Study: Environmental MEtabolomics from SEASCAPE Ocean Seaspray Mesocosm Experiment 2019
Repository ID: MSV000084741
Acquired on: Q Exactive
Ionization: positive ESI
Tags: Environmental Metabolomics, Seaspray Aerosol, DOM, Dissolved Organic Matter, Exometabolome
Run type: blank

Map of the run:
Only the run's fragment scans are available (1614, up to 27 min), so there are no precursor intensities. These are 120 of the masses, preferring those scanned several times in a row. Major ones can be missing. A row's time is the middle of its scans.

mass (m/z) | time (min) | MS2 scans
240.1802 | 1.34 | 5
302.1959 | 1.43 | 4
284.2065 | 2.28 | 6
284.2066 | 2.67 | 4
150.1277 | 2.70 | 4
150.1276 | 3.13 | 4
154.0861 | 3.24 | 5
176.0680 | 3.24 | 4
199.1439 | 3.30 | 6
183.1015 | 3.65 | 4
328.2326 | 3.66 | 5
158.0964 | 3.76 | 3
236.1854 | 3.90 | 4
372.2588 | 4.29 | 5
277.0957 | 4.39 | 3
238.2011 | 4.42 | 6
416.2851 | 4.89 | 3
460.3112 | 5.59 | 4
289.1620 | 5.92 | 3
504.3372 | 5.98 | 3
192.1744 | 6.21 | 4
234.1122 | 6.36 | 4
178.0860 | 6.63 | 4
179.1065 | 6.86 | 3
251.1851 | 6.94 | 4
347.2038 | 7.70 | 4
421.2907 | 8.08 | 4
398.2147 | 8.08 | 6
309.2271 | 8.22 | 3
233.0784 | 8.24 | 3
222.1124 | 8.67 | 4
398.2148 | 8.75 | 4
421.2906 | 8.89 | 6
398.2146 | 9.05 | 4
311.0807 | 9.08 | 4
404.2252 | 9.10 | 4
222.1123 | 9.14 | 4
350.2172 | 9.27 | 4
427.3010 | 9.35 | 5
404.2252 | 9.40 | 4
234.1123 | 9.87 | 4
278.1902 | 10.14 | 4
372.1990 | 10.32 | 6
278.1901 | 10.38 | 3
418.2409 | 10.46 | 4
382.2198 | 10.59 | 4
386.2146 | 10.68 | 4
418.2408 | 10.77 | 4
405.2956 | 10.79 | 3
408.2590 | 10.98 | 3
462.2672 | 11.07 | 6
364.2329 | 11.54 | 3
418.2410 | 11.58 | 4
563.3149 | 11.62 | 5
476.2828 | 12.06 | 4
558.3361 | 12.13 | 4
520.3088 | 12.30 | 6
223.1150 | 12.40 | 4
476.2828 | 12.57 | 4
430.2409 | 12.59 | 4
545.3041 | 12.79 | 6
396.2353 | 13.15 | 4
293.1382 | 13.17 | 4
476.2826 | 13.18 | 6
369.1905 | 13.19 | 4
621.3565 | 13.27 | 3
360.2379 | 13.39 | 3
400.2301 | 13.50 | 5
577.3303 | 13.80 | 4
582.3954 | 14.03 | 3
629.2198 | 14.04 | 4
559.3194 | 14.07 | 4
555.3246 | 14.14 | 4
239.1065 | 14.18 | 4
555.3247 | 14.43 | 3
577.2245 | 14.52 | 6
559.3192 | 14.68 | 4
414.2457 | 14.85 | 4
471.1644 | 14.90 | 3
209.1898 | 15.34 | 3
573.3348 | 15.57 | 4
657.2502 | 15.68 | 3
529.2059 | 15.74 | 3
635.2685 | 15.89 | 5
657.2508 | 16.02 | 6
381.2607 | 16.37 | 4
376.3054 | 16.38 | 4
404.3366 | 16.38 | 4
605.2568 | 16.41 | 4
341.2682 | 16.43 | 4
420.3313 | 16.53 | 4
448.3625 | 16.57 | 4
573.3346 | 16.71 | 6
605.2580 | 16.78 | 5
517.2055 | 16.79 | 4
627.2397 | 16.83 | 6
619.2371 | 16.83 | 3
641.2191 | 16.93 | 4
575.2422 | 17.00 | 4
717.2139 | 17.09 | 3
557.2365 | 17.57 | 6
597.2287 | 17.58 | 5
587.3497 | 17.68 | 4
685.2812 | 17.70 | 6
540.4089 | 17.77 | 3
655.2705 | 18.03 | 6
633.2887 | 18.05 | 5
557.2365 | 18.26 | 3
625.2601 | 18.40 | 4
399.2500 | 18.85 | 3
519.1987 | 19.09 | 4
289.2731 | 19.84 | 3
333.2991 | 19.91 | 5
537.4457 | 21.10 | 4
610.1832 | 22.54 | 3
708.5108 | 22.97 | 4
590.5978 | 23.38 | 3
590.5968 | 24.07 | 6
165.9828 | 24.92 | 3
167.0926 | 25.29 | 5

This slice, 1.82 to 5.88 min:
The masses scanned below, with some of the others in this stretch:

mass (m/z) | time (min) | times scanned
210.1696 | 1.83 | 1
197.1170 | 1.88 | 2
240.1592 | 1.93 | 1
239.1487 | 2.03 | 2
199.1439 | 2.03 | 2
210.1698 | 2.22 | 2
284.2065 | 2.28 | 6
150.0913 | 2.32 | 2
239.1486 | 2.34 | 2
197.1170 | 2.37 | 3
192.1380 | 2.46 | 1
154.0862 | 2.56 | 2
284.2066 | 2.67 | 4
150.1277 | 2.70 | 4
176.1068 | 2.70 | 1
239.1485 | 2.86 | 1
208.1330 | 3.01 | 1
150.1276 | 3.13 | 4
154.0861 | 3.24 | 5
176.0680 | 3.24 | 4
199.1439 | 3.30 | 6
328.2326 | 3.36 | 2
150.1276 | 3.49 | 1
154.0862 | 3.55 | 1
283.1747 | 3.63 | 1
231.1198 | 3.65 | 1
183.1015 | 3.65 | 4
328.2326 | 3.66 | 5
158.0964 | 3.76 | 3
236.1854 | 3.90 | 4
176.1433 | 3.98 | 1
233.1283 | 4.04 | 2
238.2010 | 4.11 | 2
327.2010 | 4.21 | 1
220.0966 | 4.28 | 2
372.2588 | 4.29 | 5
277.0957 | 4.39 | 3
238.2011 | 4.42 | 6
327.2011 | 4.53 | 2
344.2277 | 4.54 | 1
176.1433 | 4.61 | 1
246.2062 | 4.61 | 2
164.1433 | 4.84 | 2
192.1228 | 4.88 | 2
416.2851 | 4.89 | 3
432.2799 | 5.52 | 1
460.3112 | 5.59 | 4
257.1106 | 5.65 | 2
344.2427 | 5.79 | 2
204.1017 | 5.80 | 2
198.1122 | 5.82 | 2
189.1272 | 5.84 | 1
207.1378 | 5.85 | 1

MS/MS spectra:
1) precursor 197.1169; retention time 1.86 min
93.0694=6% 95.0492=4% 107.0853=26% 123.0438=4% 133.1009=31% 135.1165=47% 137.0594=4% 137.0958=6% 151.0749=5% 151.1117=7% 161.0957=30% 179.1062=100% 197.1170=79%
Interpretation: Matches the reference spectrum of Loliolide. Formula C11H16O3, ion [M+H]+, structure CC1(C)CC(O)CC2(C)OC(=O)C=C12. (Organoheterocyclic compounds > Benzofurans).
Peaks: 197.1170 C11H17O3+ (precursor); 179.1062 C11H15O2+ (H2O lost); 161.0957 C11H13O+ (2 H2O lost); 151.1117 C10H15O+ (CH2O2 lost); 151.0749 C9H11O2+ (C2H6O lost); 137.0958 C9H13O+ (C2H4O2 lost); 137.0594 C8H9O2+ (C3H8O lost); 135.1165 C10H15+ (CH2O3 lost); 133.1009 C10H13+ (CH2O2 + H2O lost); 123.0438 C7H7O2+ (C4H10O lost); 107.0853 C8H11+ (C3H6O3 lost); 95.0492 C6H7O+; 93.0694 C7H9+

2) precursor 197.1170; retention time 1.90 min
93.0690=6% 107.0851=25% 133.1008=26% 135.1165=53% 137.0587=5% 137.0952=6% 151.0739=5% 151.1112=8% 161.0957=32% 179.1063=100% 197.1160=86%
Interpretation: [M+H]+ of Loliolide (C11H16O3); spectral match. CC1(C)CC(O)CC2(C)OC(=O)C=C12. Belongs to Organoheterocyclic compounds / Benzofurans.
Peaks: 197.1160 C11H17O3+ (precursor); 179.1063 C11H15O2+ (H2O lost); 161.0957 C11H13O+ (2 H2O lost); 151.1112 C10H15O+ (CH2O2 lost); 137.0952 C9H13O+ (C2H4O2 lost); 137.0587 C8H9O2+ (C3H8O lost); 135.1165 C10H15+ (CH2O3 lost); 133.1008 C10H13+ (CH2O2 + H2O lost); 107.0851 C8H11+ (C3H6O3 lost); 93.0690 C7H9+

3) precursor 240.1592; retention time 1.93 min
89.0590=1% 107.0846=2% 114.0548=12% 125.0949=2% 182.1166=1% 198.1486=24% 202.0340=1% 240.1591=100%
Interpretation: Likely formula C13H21NO3 ([M+H]+, ion C13H22NO3+).
Ranked candidates for C13H21NO3 [M+H]+: 0.12 ethyl (2Z,5R,6E)-3-acetamido-5-methylocta-2,6-dienoate, CC=CC(C)CC(=CC(=O)OCC)NC(C)=O; 0.07 COC1CCCC2C1OC(C)(C)N1C(=O)CC21; 0.81 not listed
Peaks: 240.1591 C13H22NO3+ (precursor); 198.1486 C11H20NO2+ (C2H2O lost); 182.1166 C10H16NO2+ (C3H6O lost); 125.0949 C8H13O+; 114.0548 C5H8NO2+; 107.0846 C8H11+

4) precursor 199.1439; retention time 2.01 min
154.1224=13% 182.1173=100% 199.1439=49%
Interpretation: The ion is C10H19N2O2+.
Peaks: 199.1439 C10H19N2O2+ (precursor); 182.1173 C10H16NO2+ (NH3 lost); 154.1224 C9H16NO+ (CH3NO lost)

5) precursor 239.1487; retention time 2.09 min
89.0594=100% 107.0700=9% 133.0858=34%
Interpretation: The ion is C10H23O6+. Possibly formed in the source.
Peaks: 133.0858 C6H13O3+; 107.0700 C4H11O3+; 89.0594 C4H9O2+

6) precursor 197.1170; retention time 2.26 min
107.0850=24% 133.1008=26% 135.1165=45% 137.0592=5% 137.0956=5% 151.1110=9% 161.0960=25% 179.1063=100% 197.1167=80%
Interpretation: [M+H]+ of Loliolide (C11H16O3); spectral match. CC1(C)CC(O)CC2(C)OC(=O)C=C12. (Organoheterocyclic compounds / Benzofurans).
Peaks: 197.1167 C11H17O3+ (precursor); 179.1063 C11H15O2+ (H2O lost); 161.0960 C11H13O+ (2 H2O lost); 151.1110 C10H15O+ (CH2O2 lost); 137.0956 C9H13O+ (C2H4O2 lost); 137.0592 C8H9O2+ (C3H8O lost); 135.1165 C10H15+ (CH2O3 lost); 133.1008 C10H13+ (CH2O2 + H2O lost); 107.0850 C8H11+ (C3H6O3 lost)

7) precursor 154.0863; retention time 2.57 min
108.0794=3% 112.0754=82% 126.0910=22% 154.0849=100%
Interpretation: Likely formula C8H11NO2 ([M+H]+, ion C8H12NO2+).
Ranked candidates for C8H13NO3 [M+H-H2O]+: 0.15 1-Acetylpiperidine-4-carboxylic acid, CC(=O)N1CCC(C(=O)O)CC1; 0.85 not listed
Peaks: 154.0849 C8H12NO2+ (precursor); 126.0910 C7H12NO+ (CO lost); 112.0754 C6H10NO+ (C2H2O lost)

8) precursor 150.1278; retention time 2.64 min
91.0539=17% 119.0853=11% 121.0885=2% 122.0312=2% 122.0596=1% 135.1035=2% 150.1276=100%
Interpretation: The ion is C10H16N+. Likely class: Benzene and substituted derivatives.
Peaks: 150.1276 C10H16N+ (precursor); 135.1035 C9H13N+•; 119.0853 C9H11+ (CH5N lost); 91.0539 C7H7+ (C3H9N lost)

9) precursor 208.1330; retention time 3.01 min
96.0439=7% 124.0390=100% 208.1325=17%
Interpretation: The ion is C12H18NO2+. Likely class: Pyridines and derivatives.
Peaks: 208.1325 C12H18NO2+ (precursor); 124.0390 C6H6NO2+ (C6H12 lost); 96.0439 C5H6NO+

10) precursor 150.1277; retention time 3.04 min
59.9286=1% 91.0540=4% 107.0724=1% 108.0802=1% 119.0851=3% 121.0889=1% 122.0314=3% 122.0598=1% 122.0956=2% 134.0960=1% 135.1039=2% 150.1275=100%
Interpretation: The ion is C10H16N+.
Peaks: 150.1275 C10H16N+ (precursor); 135.1039 C9H13N+•; 134.0960 C9H12N+ (CH4 lost); 122.0956 C8H12N+ (C2H4 lost); 119.0851 C9H11+ (CH5N lost); 108.0802 C7H10N+ (C3H6 lost); 107.0724 C7H9N+•; 91.0540 C7H7+ (C3H9N lost)

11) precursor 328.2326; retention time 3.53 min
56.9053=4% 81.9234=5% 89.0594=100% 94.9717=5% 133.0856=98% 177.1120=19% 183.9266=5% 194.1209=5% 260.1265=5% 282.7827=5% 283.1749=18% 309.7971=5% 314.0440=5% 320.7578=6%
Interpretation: Tentatively CCOCCOCCOCCOCCOCCOCCO (C14H30O7, [M+NH4]+).
Ranked candidates for C14H30O7 [M+NH4]+: 0.60 CCOCCOCCOCCOCCOCCOCCO; 0.40 not listed
Peaks: 283.1749 C12H27O7+ (C2H7N lost); 177.1120 C8H17O4+; 133.0856 C6H13O3+; 89.0594 C4H9O2+

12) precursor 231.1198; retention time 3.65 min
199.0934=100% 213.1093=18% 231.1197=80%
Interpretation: Likely formula C9H20O5 ([M+Na]+, ion C9H20NaO5+).
Ranked candidates for C9H20O5 [M+Na]+: 0.18 COCCOCCOCCOCCO; 0.82 not listed
Peaks: 231.1197 C9H20NaO5+ (precursor); 213.1093 C9H18NaO4+ (H2O lost); 199.0934 C8H16NaO4+ (CH4O lost)

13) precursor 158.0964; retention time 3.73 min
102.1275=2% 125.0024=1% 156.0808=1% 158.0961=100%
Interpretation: Ion formula probably C11H12N+. This scan alone may not settle the call.

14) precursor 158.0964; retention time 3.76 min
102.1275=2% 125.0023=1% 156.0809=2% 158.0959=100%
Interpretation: Ion formula probably C11H12N+. This scan alone may not settle the call.

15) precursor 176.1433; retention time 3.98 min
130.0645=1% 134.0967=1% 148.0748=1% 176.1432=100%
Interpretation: Ion formula probably C12H18N+.

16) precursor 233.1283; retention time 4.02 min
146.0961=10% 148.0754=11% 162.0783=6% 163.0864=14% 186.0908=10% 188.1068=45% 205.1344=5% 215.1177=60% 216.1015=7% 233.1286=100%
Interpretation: Likely formula C13H16N2O2 ([M+H]+, ion C13H17N2O2+).
Peaks: 233.1286 C13H17N2O2+ (precursor); 216.1015 C13H14NO2+ (NH3 lost); 215.1177 C13H15N2O+ (H2O lost); 188.1068 C12H14NO+ (CH3NO lost); 186.0908 C12H12NO+ (CH5NO lost); 163.0864 C9H11N2O+ (C4H6O lost); 148.0754 C9H10NO+ (C4H7NO lost); 146.0961 C10H12N+ (C3H5NO2 lost)

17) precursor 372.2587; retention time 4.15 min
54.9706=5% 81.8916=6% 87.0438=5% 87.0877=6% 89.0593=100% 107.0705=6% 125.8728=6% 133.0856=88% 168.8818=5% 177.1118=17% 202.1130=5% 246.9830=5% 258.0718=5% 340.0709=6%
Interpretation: Likely formula C16H34O8 ([M+NH4]+, ion C16H38NO8+). Likely class: Organooxygen compounds.
Peaks: 177.1118 C8H17O4+; 133.0856 C6H13O3+; 107.0705 C4H11O3+; 89.0593 C4H9O2+; 87.0438 C4H7O2+

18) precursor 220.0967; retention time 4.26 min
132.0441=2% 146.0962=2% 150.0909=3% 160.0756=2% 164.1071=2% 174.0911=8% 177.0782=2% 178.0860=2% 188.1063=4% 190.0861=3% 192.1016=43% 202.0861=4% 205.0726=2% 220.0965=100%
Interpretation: The ion is C12H14NO3+.
Peaks: 220.0965 C12H14NO3+ (precursor); 202.0861 C12H12NO2+ (H2O lost); 192.1016 C11H14NO2+ (CO lost); 190.0861 C11H12NO2+ (CH2O lost); 178.0860 C10H12NO2+ (C2H2O lost); 174.0911 C11H12NO+ (CH2O2 lost); 164.1071 C10H14NO+ (C2O2 lost); 160.0756 C10H10NO+ (C2H4O2 lost); 150.0909 C9H12NO+ (C3H2O2 lost); 146.0962 C10H12N+ (C2H2O3 lost); 132.0441 C8H6NO+ (C4H8O2 lost)

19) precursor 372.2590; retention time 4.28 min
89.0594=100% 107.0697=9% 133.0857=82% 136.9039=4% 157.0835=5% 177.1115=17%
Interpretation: Likely formula C16H34O8 ([M+NH4]+, ion C16H38NO8+). Likely class: Organooxygen compounds.
Peaks: 177.1115 C8H17O4+; 133.0857 C6H13O3+; 107.0697 C4H11O3+; 89.0594 C4H9O2+

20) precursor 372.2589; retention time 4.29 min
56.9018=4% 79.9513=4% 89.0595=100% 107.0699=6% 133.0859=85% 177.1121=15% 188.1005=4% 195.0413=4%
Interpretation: Likely formula C16H34O8 ([M+NH4]+, ion C16H38NO8+). Likely class: Organooxygen compounds.
Peaks: 177.1121 C8H17O4+; 133.0859 C6H13O3+; 107.0699 C4H11O3+; 89.0595 C4H9O2+

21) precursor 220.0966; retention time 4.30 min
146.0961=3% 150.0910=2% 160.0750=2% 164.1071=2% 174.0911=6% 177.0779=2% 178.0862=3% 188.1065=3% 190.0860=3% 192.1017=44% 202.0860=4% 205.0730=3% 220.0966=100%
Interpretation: The ion is C12H14NO3+.
Peaks: 220.0966 C12H14NO3+ (precursor); 202.0860 C12H12NO2+ (H2O lost); 192.1017 C11H14NO2+ (CO lost); 190.0860 C11H12NO2+ (CH2O lost); 178.0862 C10H12NO2+ (C2H2O lost); 174.0911 C11H12NO+ (CH2O2 lost); 164.1071 C10H14NO+ (C2O2 lost); 160.0750 C10H10NO+ (C2H4O2 lost); 150.0910 C9H12NO+ (C3H2O2 lost); 146.0961 C10H12N+ (C2H2O3 lost)

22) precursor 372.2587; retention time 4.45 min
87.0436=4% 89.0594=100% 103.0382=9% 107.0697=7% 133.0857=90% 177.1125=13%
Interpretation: Likely formula C16H34O8 ([M+NH4]+, ion C16H38NO8+).
Ranked candidates for C16H34O8 [M+NH4]+: 0.12 CCOCCOCCOCCOCCOCCOCCOCCO; 0.88 not listed
Peaks: 177.1125 C8H17O4+; 133.0857 C6H13O3+; 107.0697 C4H11O3+; 103.0382 C4H7O3+; 89.0594 C4H9O2+; 87.0436 C4H7O2+

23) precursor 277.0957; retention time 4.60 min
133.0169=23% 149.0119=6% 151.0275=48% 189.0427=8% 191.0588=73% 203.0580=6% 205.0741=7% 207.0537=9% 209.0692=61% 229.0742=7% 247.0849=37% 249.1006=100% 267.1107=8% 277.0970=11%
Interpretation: Probably not a sample metabolite as such: calcium adduct ion, CaC10H21O6+.

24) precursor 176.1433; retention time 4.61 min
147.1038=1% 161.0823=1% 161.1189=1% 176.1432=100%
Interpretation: The ion is C12H18N+.
Peaks: 176.1432 C12H18N+ (precursor); 161.1189 C11H15N+•; 147.1038 C10H13N+•

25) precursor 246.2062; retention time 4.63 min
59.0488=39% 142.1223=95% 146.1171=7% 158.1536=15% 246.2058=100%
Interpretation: The ion is C13H28NO3+.
Peaks: 246.2058 C13H28NO3+ (precursor); 158.1536 C9H20NO+ (C4H8O2 lost); 146.1171 C7H16NO2+; 142.1223 C8H16NO+; 59.0488 C3H7O+

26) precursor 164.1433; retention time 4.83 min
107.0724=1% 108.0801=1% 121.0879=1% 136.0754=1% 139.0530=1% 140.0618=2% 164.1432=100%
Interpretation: Ion formula probably C11H18N+.

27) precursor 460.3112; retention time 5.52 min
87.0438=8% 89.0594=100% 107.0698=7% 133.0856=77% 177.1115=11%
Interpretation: Likely formula C20H42O10 ([M+NH4]+, ion C20H46NO10+). Likely class: Organooxygen compounds.
Ranked candidates for C20H42O10 [M+NH4]+: 0.48 OCCOCCOCCOCCOCCCCOCCOCCOCCOCCO; 0.08 PEG-10EO, CCOCCOCCOCCOCCOCCOCCOCCOCCOCCO; 0.44 not listed
Peaks: 177.1115 C8H17O4+; 133.0856 C6H13O3+; 107.0698 C4H11O3+; 89.0594 C4H9O2+; 87.0438 C4H7O2+

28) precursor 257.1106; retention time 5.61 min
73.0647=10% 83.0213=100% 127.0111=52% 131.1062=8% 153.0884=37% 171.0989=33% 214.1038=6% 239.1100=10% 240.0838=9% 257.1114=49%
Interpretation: Likely formula C9H18N2O5 ([M+Na]+, ion C9H18N2NaO5+).
Peaks: 257.1114 C9H18N2NaO5+ (precursor); 240.0838 C9H15NNaO5+ (NH3 lost); 214.1038 C8H17NNaO4+ (HNCO lost); 171.0989 C7H16NaO3+ (C2H2N2O2 lost); 153.0884 C7H14NaO2+; 131.1062 C7H15O2+; 127.0111 C2H4N2NaO3+; 73.0647 C4H9O+

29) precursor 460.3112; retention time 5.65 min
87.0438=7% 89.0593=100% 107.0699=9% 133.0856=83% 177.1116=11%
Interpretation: Likely formula C20H42O10 ([M+NH4]+, ion C20H46NO10+). Likely class: Organooxygen compounds.
Ranked candidates for C20H42O10 [M+NH4]+: 0.48 OCCOCCOCCOCCOCCCCOCCOCCOCCOCCO; 0.08 PEG-10EO, CCOCCOCCOCCOCCOCCOCCOCCOCCOCCO; 0.44 not listed
Peaks: 177.1116 C8H17O4+; 133.0856 C6H13O3+; 107.0699 C4H11O3+; 89.0593 C4H9O2+; 87.0438 C4H7O2+

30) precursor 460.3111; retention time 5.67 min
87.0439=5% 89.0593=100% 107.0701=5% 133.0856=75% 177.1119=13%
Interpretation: Likely formula C20H42O10 ([M+NH4]+, ion C20H46NO10+). Likely class: Organooxygen compounds.
Ranked candidates for C20H42O10 [M+NH4]+: 0.48 OCCOCCOCCOCCOCCCCOCCOCCOCCOCCO; 0.08 PEG-10EO, CCOCCOCCOCCOCCOCCOCCOCCOCCOCCO; 0.44 not listed
Peaks: 177.1119 C8H17O4+; 133.0856 C6H13O3+; 107.0701 C4H11O3+; 89.0593 C4H9O2+; 87.0439 C4H7O2+

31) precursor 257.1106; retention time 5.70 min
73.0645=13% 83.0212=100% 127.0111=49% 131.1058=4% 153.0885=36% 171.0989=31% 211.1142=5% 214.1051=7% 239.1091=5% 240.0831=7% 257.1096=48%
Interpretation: Likely formula C9H18N2O5 ([M+Na]+, ion C9H18N2NaO5+).
Peaks: 257.1096 C9H18N2NaO5+ (precursor); 240.0831 C9H15NNaO5+ (NH3 lost); 214.1051 C8H17NNaO4+ (HNCO lost); 171.0989 C7H16NaO3+ (C2H2N2O2 lost); 153.0885 C7H14NaO2+; 131.1058 C7H15O2+; 127.0111 C2H4N2NaO3+; 73.0645 C4H9O+

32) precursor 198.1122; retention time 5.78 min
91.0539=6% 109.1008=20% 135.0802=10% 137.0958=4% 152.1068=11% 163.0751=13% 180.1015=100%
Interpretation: Likely formula C10H15NO3 ([M+H]+, ion C10H16NO3+).
Peaks: 180.1015 C10H14NO2+ (H2O lost); 163.0751 C10H11O2+ (H2O + NH3 lost); 152.1068 C9H14NO+ (CH2O2 lost); 137.0958 C9H13O+ (CH3NO2 lost); 135.0802 C9H11O+ (CH5NO2 lost); 109.1008 C8H13+ (C2H3NO3 lost); 91.0539 C7H7+

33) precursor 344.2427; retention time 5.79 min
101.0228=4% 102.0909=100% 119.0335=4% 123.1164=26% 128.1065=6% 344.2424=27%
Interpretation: Likely formula C18H33NO5 ([M+H]+, ion C18H34NO5+). Likely class: Fatty Acyls.
Ranked candidates for C18H33NO5 [M+H]+: 0.07 CCCOC(=O)CCC(=O)OC1CC(C)(C)N(CCO)C(C)(C)C1 (in silico); 0.04 CC(C)OC(=O)CCC(=O)OC1CC(C)(C)N(CCO)C(C)(C)C1 (in silico); 0.89 not listed
Peaks: 344.2424 C18H34NO5+ (precursor); 128.1065 C7H14NO+; 123.1164 C9H15+; 119.0335 C4H7O4+; 102.0909 C5H12NO+; 101.0228 C4H5O3+

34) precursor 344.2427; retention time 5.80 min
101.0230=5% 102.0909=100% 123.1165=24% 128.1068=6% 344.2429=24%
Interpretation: Likely formula C18H33NO5 ([M+H]+, ion C18H34NO5+). Likely class: Fatty Acyls.
Ranked candidates for C18H33NO5 [M+H]+: 0.07 CCCOC(=O)CCC(=O)OC1CC(C)(C)N(CCO)C(C)(C)C1 (in silico); 0.04 CC(C)OC(=O)CCC(=O)OC1CC(C)(C)N(CCO)C(C)(C)C1 (in silico); 0.89 not listed
Peaks: 344.2429 C18H34NO5+ (precursor); 128.1068 C7H14NO+; 123.1165 C9H15+; 102.0909 C5H12NO+; 101.0230 C4H5O3+

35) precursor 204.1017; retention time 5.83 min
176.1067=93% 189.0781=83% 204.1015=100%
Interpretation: The ion is C12H14NO2+.
Peaks: 204.1015 C12H14NO2+ (precursor); 189.0781 C11H11NO2+•; 176.1067 C11H14NO+ (CO lost)

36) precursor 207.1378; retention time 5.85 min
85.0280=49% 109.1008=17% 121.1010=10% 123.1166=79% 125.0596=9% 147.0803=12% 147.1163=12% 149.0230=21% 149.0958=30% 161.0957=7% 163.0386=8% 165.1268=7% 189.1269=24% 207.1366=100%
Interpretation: The ion is C13H19O2+.
Peaks: 207.1366 C13H19O2+ (precursor); 189.1269 C13H17O+ (H2O lost); 165.1268 C11H17O+ (C2H2O lost); 161.0957 C11H13O+ (C2H6O lost); 149.0958 C10H13O+ (C3H6O lost); 147.1163 C11H15+ (C2H4O2 lost); 147.0803 C10H11O+ (C3H8O lost); 125.0596 C7H9O2+ (C6H10 lost); 123.1166 C9H15+ (C4H4O2 lost); 121.1010 C9H13+ (C4H6O2 lost); 109.1008 C8H13+ (C5H6O2 lost); 85.0280 C4H5O2+

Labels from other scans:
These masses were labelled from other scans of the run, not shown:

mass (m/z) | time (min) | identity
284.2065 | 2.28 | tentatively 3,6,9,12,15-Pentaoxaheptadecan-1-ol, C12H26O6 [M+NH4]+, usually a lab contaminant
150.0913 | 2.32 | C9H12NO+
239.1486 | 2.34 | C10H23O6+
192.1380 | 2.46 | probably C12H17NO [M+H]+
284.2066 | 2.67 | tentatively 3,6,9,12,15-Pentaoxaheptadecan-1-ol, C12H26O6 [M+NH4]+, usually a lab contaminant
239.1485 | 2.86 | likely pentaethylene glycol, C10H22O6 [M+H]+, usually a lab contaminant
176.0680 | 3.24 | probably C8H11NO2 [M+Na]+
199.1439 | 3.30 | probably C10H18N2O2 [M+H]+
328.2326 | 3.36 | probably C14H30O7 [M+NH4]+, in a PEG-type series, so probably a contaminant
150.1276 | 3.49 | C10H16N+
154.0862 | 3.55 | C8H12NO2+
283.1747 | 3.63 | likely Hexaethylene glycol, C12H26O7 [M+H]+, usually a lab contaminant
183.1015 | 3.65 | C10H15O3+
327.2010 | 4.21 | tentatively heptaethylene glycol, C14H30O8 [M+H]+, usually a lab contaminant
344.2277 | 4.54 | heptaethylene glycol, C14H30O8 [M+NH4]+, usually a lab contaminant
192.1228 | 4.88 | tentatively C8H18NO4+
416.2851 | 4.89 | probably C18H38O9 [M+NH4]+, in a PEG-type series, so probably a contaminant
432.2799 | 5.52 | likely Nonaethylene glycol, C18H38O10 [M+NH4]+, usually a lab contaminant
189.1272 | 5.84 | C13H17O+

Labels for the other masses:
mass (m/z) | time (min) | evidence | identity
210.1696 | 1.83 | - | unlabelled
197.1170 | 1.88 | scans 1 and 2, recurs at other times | putatively Loliolide, C11H16O3 [M+H]+ (perhaps background, or a peak's tail)
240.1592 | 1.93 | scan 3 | probably C13H21NO3 [M+H]+
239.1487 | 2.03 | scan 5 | C10H23O6+
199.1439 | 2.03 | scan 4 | C10H19N2O2+
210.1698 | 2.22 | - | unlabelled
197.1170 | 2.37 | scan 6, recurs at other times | putatively Loliolide, C11H16O3 [M+H]+ (perhaps background, or a peak's tail)
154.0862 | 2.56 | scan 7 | probably C8H11NO2 [M+H]+
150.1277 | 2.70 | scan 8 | C10H16N+
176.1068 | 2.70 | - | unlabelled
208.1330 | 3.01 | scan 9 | C12H18NO2+
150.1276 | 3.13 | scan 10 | C10H16N+
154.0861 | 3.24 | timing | probably [M+H]+ of the molecule that gives 176.0680 (C8H11NO2)
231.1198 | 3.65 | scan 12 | probably C9H20O5 [M+Na]+
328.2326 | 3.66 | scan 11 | tentatively CCOCCOCCOCCOCCOCCOCCO, C14H30O7 [M+NH4]+, usually a lab contaminant
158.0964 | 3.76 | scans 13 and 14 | tentatively C11H12N+
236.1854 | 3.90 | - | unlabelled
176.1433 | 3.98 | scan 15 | tentatively C12H18N+
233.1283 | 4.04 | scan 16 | probably C13H16N2O2 [M+H]+
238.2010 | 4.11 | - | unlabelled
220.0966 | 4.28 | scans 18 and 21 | C12H14NO3+
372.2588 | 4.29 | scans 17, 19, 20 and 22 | probably C16H34O8 [M+NH4]+, in a PEG-type series, so probably a contaminant
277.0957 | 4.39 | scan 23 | probably a calcium adduct ion
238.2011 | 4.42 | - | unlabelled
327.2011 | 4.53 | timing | probably [M+H]+ of the molecule that gives 344.2277 (heptaethylene glycol), usually a lab contaminant
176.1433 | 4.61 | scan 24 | C12H18N+
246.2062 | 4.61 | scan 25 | C13H28NO3+
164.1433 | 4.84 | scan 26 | tentatively C11H18N+
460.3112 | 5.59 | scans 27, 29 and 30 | probably C20H42O10 [M+NH4]+, in a PEG-type series, so probably a contaminant
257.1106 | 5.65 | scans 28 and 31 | probably C9H18N2O5 [M+Na]+
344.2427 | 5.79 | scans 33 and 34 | probably C18H33NO5 [M+H]+
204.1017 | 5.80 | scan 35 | C12H14NO2+
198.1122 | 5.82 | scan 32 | probably C10H15NO3 [M+H]+
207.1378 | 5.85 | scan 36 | C13H19O2+

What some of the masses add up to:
- At 3.24 min, 2 masses probably come from one molecule, C8H11NO2: 176.0680 [M+Na]+ and 154.0861 [M+H]+.
- At 4.54 min, 2 masses probably come from one molecule, heptaethylene glycol (C14H30O8), usually a lab contaminant: 344.2277 [M+NH4]+ and 327.2011 [M+H]+.